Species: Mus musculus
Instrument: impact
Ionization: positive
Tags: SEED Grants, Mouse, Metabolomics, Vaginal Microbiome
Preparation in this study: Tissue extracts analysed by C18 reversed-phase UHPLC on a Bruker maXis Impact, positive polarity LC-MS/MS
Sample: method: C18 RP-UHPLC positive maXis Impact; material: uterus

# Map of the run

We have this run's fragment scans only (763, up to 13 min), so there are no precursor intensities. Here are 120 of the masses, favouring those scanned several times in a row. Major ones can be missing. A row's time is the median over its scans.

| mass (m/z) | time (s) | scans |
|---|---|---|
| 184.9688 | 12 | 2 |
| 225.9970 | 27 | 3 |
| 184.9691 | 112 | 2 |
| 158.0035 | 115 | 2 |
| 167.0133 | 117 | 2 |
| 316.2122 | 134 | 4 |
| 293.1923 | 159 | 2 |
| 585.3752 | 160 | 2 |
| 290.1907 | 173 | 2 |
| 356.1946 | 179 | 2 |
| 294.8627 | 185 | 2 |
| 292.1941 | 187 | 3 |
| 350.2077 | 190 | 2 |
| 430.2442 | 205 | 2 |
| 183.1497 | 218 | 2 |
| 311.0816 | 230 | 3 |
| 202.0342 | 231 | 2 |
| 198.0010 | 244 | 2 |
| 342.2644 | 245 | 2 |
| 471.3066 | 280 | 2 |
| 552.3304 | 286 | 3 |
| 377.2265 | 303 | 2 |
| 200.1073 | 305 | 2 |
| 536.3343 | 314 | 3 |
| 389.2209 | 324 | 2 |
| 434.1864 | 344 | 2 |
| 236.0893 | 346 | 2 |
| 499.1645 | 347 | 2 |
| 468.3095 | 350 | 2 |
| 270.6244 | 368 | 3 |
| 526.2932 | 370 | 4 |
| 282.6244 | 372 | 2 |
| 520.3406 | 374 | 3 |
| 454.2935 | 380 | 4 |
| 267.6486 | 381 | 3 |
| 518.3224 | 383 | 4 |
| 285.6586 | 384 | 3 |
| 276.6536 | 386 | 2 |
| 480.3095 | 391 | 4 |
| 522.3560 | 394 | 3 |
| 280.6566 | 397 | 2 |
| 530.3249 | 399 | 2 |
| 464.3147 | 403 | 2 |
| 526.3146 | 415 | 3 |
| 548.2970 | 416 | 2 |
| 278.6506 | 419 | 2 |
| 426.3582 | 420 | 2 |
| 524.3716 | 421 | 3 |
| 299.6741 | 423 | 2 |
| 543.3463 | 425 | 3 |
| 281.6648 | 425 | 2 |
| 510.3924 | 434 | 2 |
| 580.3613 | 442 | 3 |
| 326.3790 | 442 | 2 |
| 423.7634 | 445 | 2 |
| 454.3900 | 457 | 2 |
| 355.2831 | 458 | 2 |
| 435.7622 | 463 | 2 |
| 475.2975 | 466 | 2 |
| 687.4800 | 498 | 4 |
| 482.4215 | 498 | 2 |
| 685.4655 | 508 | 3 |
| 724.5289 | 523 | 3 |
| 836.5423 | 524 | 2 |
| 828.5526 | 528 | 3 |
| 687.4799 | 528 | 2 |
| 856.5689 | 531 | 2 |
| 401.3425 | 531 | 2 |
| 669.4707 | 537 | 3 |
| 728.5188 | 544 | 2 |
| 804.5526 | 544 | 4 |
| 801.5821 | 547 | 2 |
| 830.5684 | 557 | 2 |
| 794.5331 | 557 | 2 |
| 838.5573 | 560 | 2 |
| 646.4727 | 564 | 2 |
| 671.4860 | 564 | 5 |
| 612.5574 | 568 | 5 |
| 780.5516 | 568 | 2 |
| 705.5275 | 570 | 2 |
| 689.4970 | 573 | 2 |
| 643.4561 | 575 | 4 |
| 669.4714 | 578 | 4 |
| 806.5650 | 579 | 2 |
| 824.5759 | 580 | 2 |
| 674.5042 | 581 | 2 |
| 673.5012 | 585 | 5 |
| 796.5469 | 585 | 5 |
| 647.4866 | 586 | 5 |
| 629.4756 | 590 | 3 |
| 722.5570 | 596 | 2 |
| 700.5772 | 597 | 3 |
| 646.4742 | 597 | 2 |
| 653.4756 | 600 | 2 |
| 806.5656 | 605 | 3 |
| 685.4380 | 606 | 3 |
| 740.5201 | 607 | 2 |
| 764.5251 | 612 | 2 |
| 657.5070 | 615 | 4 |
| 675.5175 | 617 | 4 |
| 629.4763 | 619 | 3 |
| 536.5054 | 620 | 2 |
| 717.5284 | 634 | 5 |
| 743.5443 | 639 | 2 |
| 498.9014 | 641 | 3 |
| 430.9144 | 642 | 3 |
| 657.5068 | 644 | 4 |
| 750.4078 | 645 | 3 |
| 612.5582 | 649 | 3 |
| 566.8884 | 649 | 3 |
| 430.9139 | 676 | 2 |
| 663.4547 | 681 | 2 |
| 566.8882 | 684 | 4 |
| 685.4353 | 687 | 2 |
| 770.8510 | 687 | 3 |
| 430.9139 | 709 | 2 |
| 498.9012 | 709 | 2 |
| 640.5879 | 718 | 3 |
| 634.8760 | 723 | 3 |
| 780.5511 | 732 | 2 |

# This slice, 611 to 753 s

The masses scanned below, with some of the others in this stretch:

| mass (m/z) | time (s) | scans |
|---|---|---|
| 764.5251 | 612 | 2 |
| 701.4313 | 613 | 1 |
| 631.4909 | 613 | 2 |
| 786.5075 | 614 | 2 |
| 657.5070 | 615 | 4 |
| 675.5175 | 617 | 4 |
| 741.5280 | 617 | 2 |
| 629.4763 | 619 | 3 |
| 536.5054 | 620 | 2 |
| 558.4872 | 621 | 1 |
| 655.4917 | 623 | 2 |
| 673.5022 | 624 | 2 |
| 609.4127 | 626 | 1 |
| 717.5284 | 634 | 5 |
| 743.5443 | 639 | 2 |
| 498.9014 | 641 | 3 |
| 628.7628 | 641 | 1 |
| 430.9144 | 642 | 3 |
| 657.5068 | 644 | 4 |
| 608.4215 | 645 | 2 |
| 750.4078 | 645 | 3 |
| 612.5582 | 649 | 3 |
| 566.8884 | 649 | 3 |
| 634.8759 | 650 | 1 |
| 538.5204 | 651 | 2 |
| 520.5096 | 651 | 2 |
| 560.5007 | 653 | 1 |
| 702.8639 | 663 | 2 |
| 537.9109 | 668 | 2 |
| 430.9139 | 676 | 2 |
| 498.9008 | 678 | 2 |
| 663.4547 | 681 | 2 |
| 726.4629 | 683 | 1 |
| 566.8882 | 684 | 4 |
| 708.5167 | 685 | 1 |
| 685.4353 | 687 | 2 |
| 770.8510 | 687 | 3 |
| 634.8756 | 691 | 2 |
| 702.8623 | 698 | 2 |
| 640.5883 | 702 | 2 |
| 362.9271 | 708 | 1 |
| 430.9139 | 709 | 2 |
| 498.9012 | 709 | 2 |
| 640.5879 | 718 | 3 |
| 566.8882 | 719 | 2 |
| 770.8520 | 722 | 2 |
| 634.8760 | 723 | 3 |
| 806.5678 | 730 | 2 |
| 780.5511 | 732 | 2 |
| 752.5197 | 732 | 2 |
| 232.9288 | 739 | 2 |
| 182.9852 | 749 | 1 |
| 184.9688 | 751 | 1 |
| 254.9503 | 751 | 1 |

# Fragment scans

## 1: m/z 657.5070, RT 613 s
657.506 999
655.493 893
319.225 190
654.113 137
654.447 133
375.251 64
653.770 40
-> Composition C39H70NaO6+; not identified further.

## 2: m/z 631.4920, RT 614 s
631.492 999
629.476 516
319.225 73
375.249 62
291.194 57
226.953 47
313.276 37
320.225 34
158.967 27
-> Composition C37H68NaO6+; not identified further.

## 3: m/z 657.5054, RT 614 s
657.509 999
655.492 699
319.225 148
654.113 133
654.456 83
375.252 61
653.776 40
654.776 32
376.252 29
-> Composition C39H70NaO6+; not identified further.

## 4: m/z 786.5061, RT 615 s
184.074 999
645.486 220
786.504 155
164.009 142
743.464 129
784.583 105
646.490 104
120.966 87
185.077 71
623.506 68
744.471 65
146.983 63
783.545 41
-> Tentative composition C43H74NNaO8P+. Likely class: Glycerophospholipids.
Annotated peaks: 786.504 C43H74NNaO8P+ (precursor) | 743.464 C41H69NaO8P+ loss of C2H5N | 645.486 C41H66NaO4+ | 623.506 C41H67O4+ | 164.009 C2H8NNaO4P+ | 146.983 C2H5NaO4P+

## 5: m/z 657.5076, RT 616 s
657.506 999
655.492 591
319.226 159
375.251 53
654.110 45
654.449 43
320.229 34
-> Composition C39H70NaO6+; not identified further.

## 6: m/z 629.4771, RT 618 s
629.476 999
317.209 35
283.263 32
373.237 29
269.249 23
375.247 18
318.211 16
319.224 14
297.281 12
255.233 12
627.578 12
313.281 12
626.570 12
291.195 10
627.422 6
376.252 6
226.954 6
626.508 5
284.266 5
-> Tentative composition C37H66NaO6+. A better scan would help confirm this.
Annotated peaks: 629.476 C37H66NaO6+ (precursor) | 373.237 C21H34NaO4+ | 319.224 C18H32NaO3+ | 317.209 C18H30NaO3+ | 297.281 C19H37O2+ | 291.195 C16H28NaO3+ | 283.263 C18H35O2+ | 269.249 C17H33O2+ | 255.233 C16H31O2+

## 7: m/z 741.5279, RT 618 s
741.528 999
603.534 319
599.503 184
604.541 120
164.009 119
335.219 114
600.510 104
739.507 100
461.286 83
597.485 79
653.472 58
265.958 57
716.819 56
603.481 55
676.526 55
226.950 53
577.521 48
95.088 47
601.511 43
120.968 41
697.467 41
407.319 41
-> Losses from the precursor: C2H8NO4P to 600.510. No confident formula. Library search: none.

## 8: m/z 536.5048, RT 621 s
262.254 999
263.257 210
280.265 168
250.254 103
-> A weak lead: Cer 34:2;O2, C34H65NO3, [M+H]+.
Annotated peaks: 280.265 C18H34NO+ | 262.254 C18H32N+ | 250.254 C17H32N+

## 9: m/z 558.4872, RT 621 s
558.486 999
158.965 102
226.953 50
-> Elutes with scan 8, and together they fit one molecule, C34H65NO3, as [M+H]+ there and [M+Na]+ here. So this ion is probably C34H65NNaO3+.

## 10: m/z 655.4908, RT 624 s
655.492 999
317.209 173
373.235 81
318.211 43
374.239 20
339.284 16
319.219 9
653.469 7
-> Tentative composition C39H68NaO6+.
Annotated peaks: 655.492 C39H68NaO6+ (precursor) | 373.235 C21H34NaO4+ | 317.209 C18H30NaO3+

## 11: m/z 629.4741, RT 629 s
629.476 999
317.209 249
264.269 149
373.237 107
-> Tentative composition C37H66NaO6+. A better scan would help confirm this.
Annotated peaks: 629.476 C37H66NaO6+ (precursor) | 373.237 C21H34NaO4+ | 317.209 C18H30NaO3+

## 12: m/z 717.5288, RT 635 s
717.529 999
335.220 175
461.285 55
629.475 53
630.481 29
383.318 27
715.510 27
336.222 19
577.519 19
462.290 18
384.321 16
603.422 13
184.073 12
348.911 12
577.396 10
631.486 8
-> C41H74NaO8+; most likely C41H74O8 as [M+Na]+. No structure assigned.
Annotated peaks: 717.529 C41H74NaO8+ (precursor) | 629.475 C37H66NaO6+ loss of C4H8O2 | 603.422 C34H60NaO7+ | 383.318 C23H43O4+ | 335.220 C18H32NaO4+

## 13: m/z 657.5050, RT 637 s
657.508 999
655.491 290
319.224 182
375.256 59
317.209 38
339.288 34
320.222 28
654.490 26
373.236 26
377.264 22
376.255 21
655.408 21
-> Composition C39H70NaO6+; not identified further.

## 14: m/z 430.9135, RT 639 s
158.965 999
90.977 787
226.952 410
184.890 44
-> Likely salt cluster ion.

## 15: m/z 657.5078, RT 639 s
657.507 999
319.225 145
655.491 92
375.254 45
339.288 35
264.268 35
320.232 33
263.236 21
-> Tentative composition C39H70NaO6+.
Annotated peaks: 657.507 C39H70NaO6+ (precursor) | 375.254 C23H35O4+ | 339.288 C19H40NaO3+ | 319.225 C18H32NaO3+ | 263.236 C16H32NaO+

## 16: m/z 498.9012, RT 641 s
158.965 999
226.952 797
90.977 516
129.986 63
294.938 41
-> Likely salt cluster ion.

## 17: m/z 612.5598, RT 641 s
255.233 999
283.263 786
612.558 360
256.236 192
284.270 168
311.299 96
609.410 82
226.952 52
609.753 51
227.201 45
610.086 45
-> Candidate ion formulas, none certain: C37H74NO5+ 0.20. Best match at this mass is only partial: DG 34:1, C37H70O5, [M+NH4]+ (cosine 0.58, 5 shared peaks).

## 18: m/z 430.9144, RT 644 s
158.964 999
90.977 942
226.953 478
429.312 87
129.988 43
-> Likely salt cluster ion.

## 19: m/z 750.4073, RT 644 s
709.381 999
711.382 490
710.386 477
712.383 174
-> Candidate ion formulas, none certain: C39H60NO13+ 0.38. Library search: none.

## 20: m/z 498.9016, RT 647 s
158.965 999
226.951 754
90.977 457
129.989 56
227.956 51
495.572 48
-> Likely salt cluster ion.

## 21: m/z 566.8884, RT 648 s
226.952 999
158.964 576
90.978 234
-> Likely salt cluster ion.

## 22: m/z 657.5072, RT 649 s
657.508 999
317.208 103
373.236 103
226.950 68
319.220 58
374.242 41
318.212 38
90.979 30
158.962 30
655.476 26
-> Tentative composition C39H70NaO6+.

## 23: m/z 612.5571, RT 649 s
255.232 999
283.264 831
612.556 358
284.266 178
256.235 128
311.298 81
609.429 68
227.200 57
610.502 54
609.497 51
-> Candidate ion formulas, none certain: C37H74NO5+ 0.38. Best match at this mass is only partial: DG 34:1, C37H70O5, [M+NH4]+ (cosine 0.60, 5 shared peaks).

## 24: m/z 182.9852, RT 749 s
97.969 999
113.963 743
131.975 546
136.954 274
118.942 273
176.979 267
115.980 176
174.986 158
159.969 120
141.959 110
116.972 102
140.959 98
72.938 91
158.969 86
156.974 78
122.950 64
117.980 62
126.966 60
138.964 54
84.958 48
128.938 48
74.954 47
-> Likely inorganic or metal-containing ion.

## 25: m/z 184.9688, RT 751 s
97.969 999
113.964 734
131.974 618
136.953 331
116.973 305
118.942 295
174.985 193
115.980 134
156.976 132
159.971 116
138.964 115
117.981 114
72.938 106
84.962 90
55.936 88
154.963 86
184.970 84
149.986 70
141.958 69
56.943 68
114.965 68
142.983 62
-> Likely inorganic or metal-containing ion.

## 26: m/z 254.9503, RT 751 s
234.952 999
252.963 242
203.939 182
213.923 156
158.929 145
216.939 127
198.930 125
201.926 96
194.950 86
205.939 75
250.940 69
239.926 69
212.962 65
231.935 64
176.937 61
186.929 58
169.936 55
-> Likely inorganic or metal-containing ion.

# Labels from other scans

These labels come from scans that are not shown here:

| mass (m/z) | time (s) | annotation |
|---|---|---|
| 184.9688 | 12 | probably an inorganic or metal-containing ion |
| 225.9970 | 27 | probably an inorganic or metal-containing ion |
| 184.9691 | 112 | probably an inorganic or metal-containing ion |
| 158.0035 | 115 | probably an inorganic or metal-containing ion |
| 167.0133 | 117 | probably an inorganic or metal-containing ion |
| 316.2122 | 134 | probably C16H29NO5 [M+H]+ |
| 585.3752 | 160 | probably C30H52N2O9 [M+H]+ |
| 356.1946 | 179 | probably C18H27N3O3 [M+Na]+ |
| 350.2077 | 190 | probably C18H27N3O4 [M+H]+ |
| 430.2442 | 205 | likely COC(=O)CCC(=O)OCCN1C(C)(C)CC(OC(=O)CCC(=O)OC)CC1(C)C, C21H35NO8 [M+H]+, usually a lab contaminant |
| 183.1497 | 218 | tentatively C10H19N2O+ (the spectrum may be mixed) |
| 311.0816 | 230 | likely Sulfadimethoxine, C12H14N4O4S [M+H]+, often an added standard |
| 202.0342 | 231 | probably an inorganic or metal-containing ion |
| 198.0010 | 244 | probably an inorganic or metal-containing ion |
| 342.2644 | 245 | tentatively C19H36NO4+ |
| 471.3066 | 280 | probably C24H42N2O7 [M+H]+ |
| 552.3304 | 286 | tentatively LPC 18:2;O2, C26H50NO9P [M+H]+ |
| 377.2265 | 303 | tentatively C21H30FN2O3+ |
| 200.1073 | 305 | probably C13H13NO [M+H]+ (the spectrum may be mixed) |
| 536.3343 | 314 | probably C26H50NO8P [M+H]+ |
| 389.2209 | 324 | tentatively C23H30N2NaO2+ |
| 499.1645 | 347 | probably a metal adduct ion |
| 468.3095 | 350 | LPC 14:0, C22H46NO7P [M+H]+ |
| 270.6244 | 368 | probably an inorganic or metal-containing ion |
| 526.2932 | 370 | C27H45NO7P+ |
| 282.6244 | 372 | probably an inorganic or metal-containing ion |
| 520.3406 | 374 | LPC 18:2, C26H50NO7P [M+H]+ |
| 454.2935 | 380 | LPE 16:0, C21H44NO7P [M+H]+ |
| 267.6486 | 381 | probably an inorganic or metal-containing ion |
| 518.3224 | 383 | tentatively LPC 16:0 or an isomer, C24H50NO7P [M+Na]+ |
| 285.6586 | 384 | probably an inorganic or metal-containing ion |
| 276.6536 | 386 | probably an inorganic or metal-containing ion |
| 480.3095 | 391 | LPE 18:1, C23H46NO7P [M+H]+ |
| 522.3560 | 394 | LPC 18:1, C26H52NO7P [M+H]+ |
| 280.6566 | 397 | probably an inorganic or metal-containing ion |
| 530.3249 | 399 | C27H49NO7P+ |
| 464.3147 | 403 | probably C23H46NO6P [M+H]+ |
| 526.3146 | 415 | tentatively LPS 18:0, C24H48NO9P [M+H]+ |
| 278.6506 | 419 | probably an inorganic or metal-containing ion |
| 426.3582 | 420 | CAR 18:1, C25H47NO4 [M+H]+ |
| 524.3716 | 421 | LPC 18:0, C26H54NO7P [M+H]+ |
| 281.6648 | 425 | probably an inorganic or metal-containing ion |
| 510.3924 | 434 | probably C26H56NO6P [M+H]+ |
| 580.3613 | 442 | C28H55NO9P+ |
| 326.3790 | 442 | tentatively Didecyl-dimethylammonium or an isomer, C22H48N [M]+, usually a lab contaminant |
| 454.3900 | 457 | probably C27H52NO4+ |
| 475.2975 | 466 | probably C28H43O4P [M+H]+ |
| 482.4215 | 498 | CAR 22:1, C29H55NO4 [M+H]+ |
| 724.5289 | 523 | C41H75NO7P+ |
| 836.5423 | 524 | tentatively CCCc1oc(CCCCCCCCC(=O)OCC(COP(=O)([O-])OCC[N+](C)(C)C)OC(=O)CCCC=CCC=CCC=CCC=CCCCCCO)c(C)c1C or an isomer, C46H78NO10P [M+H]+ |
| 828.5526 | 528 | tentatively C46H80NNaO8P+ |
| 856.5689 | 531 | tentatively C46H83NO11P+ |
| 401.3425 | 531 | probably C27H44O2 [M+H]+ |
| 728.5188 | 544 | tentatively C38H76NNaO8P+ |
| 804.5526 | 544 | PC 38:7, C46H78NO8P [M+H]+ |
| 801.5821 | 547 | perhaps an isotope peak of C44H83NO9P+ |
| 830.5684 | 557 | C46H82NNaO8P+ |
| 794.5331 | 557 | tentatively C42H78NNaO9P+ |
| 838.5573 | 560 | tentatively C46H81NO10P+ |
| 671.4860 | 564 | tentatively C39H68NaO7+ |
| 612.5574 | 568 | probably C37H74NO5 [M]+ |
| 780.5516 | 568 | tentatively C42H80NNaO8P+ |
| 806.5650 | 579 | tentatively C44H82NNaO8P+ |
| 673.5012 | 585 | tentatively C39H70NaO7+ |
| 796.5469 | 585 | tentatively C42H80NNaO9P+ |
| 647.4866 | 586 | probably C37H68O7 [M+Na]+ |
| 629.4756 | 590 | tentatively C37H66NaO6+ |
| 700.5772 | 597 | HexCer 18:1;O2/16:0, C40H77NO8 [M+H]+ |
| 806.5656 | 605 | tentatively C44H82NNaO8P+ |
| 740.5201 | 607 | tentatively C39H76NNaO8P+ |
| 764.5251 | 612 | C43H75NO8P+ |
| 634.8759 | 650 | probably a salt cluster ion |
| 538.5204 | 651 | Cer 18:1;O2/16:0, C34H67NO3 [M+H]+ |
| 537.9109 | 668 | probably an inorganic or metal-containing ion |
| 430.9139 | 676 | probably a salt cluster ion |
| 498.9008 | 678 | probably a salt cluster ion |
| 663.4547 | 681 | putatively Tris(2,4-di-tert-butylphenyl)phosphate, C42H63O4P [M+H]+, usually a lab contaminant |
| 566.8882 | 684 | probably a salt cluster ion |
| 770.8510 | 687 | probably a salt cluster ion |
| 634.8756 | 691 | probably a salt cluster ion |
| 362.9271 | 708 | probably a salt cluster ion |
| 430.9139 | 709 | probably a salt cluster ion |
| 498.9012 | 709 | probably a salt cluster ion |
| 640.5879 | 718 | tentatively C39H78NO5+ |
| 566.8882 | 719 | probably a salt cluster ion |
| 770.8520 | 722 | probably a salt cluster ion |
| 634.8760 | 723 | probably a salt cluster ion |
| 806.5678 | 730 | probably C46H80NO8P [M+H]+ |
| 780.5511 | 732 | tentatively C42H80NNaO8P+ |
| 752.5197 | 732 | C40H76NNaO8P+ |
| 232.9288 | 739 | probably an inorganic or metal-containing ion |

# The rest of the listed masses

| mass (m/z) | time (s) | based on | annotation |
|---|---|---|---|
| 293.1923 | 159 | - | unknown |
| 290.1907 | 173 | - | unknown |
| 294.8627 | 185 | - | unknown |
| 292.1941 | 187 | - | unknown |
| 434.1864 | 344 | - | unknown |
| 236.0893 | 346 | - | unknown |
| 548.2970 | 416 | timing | probably [M+Na]+ of the molecule that gives 526.3146 (tentatively LPS 18:0) |
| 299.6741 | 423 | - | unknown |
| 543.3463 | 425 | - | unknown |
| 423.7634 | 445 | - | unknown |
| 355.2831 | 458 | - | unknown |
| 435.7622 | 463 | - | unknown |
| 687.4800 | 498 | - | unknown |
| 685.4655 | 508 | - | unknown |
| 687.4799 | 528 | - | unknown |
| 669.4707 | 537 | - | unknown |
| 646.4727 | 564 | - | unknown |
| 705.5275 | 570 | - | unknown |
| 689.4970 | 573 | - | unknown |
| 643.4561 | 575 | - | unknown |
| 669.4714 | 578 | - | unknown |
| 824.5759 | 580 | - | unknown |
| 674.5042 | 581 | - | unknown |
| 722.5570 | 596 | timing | probably [M+Na]+ of the molecule that gives 700.5772 (HexCer 18:1;O2/16:0) |
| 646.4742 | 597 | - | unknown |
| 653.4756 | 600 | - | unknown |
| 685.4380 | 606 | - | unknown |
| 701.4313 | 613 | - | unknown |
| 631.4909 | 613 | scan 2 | probably C37H68NaO6+ |
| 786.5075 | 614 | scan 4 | tentatively C43H74NNaO8P+ |
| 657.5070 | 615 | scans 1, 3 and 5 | probably C39H70NaO6+ |
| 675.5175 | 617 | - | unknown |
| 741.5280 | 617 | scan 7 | unknown |
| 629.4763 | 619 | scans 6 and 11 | tentatively C37H66NaO6+ |
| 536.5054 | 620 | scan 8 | tentatively Cer 34:2;O2, C34H65NO3 [M+H]+ |
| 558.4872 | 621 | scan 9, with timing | probably [M+Na]+ of the molecule that gives 536.5054 (tentatively Cer 34:2;O2) |
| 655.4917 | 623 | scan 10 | tentatively C39H68NaO6+ |
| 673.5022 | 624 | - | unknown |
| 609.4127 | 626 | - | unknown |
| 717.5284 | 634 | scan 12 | probably C41H74O8 [M+Na]+ |
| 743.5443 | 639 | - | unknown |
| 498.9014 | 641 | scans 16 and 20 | probably a salt cluster ion |
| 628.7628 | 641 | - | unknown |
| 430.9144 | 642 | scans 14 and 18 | probably a salt cluster ion |
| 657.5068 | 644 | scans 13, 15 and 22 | probably C39H70NaO6+ |
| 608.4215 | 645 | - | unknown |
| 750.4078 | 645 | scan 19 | unknown |
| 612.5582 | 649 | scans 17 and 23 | unknown |
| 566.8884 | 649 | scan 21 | probably a salt cluster ion |
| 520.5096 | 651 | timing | probably [M+H-H2O]+ of the molecule that gives 538.5204 (Cer 18:1;O2/16:0) |
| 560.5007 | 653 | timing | probably [M+Na]+ of the molecule that gives 538.5204 (Cer 18:1;O2/16:0) |
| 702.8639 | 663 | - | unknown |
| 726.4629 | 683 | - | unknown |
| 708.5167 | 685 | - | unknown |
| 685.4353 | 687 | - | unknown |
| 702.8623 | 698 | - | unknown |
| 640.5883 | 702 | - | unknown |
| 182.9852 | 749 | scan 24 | probably an inorganic or metal-containing ion |
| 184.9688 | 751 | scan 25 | probably an inorganic or metal-containing ion |
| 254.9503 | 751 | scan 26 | probably an inorganic or metal-containing ion |

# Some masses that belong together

- At 415 s, 2 masses probably come from one molecule, tentatively LPS 18:0 (C24H48NO9P): 526.3146 [M+H]+ and 548.2970 [M+Na]+.
- At 597 s, 2 masses probably come from one molecule, HexCer 18:1;O2/16:0 (C40H77NO8): 700.5772 [M+H]+ and 722.5570 [M+Na]+.
- At 620 s, 2 masses probably come from one molecule, tentatively Cer 34:2;O2 (C34H65NO3): 536.5054 [M+H]+ and 558.4872 [M+Na]+.
- At 651 s, 3 masses probably come from one molecule, Cer 18:1;O2/16:0 (C34H67NO3): 538.5204 [M+H]+, 560.5007 [M+Na]+ and 520.5096 [M+H-H2O]+.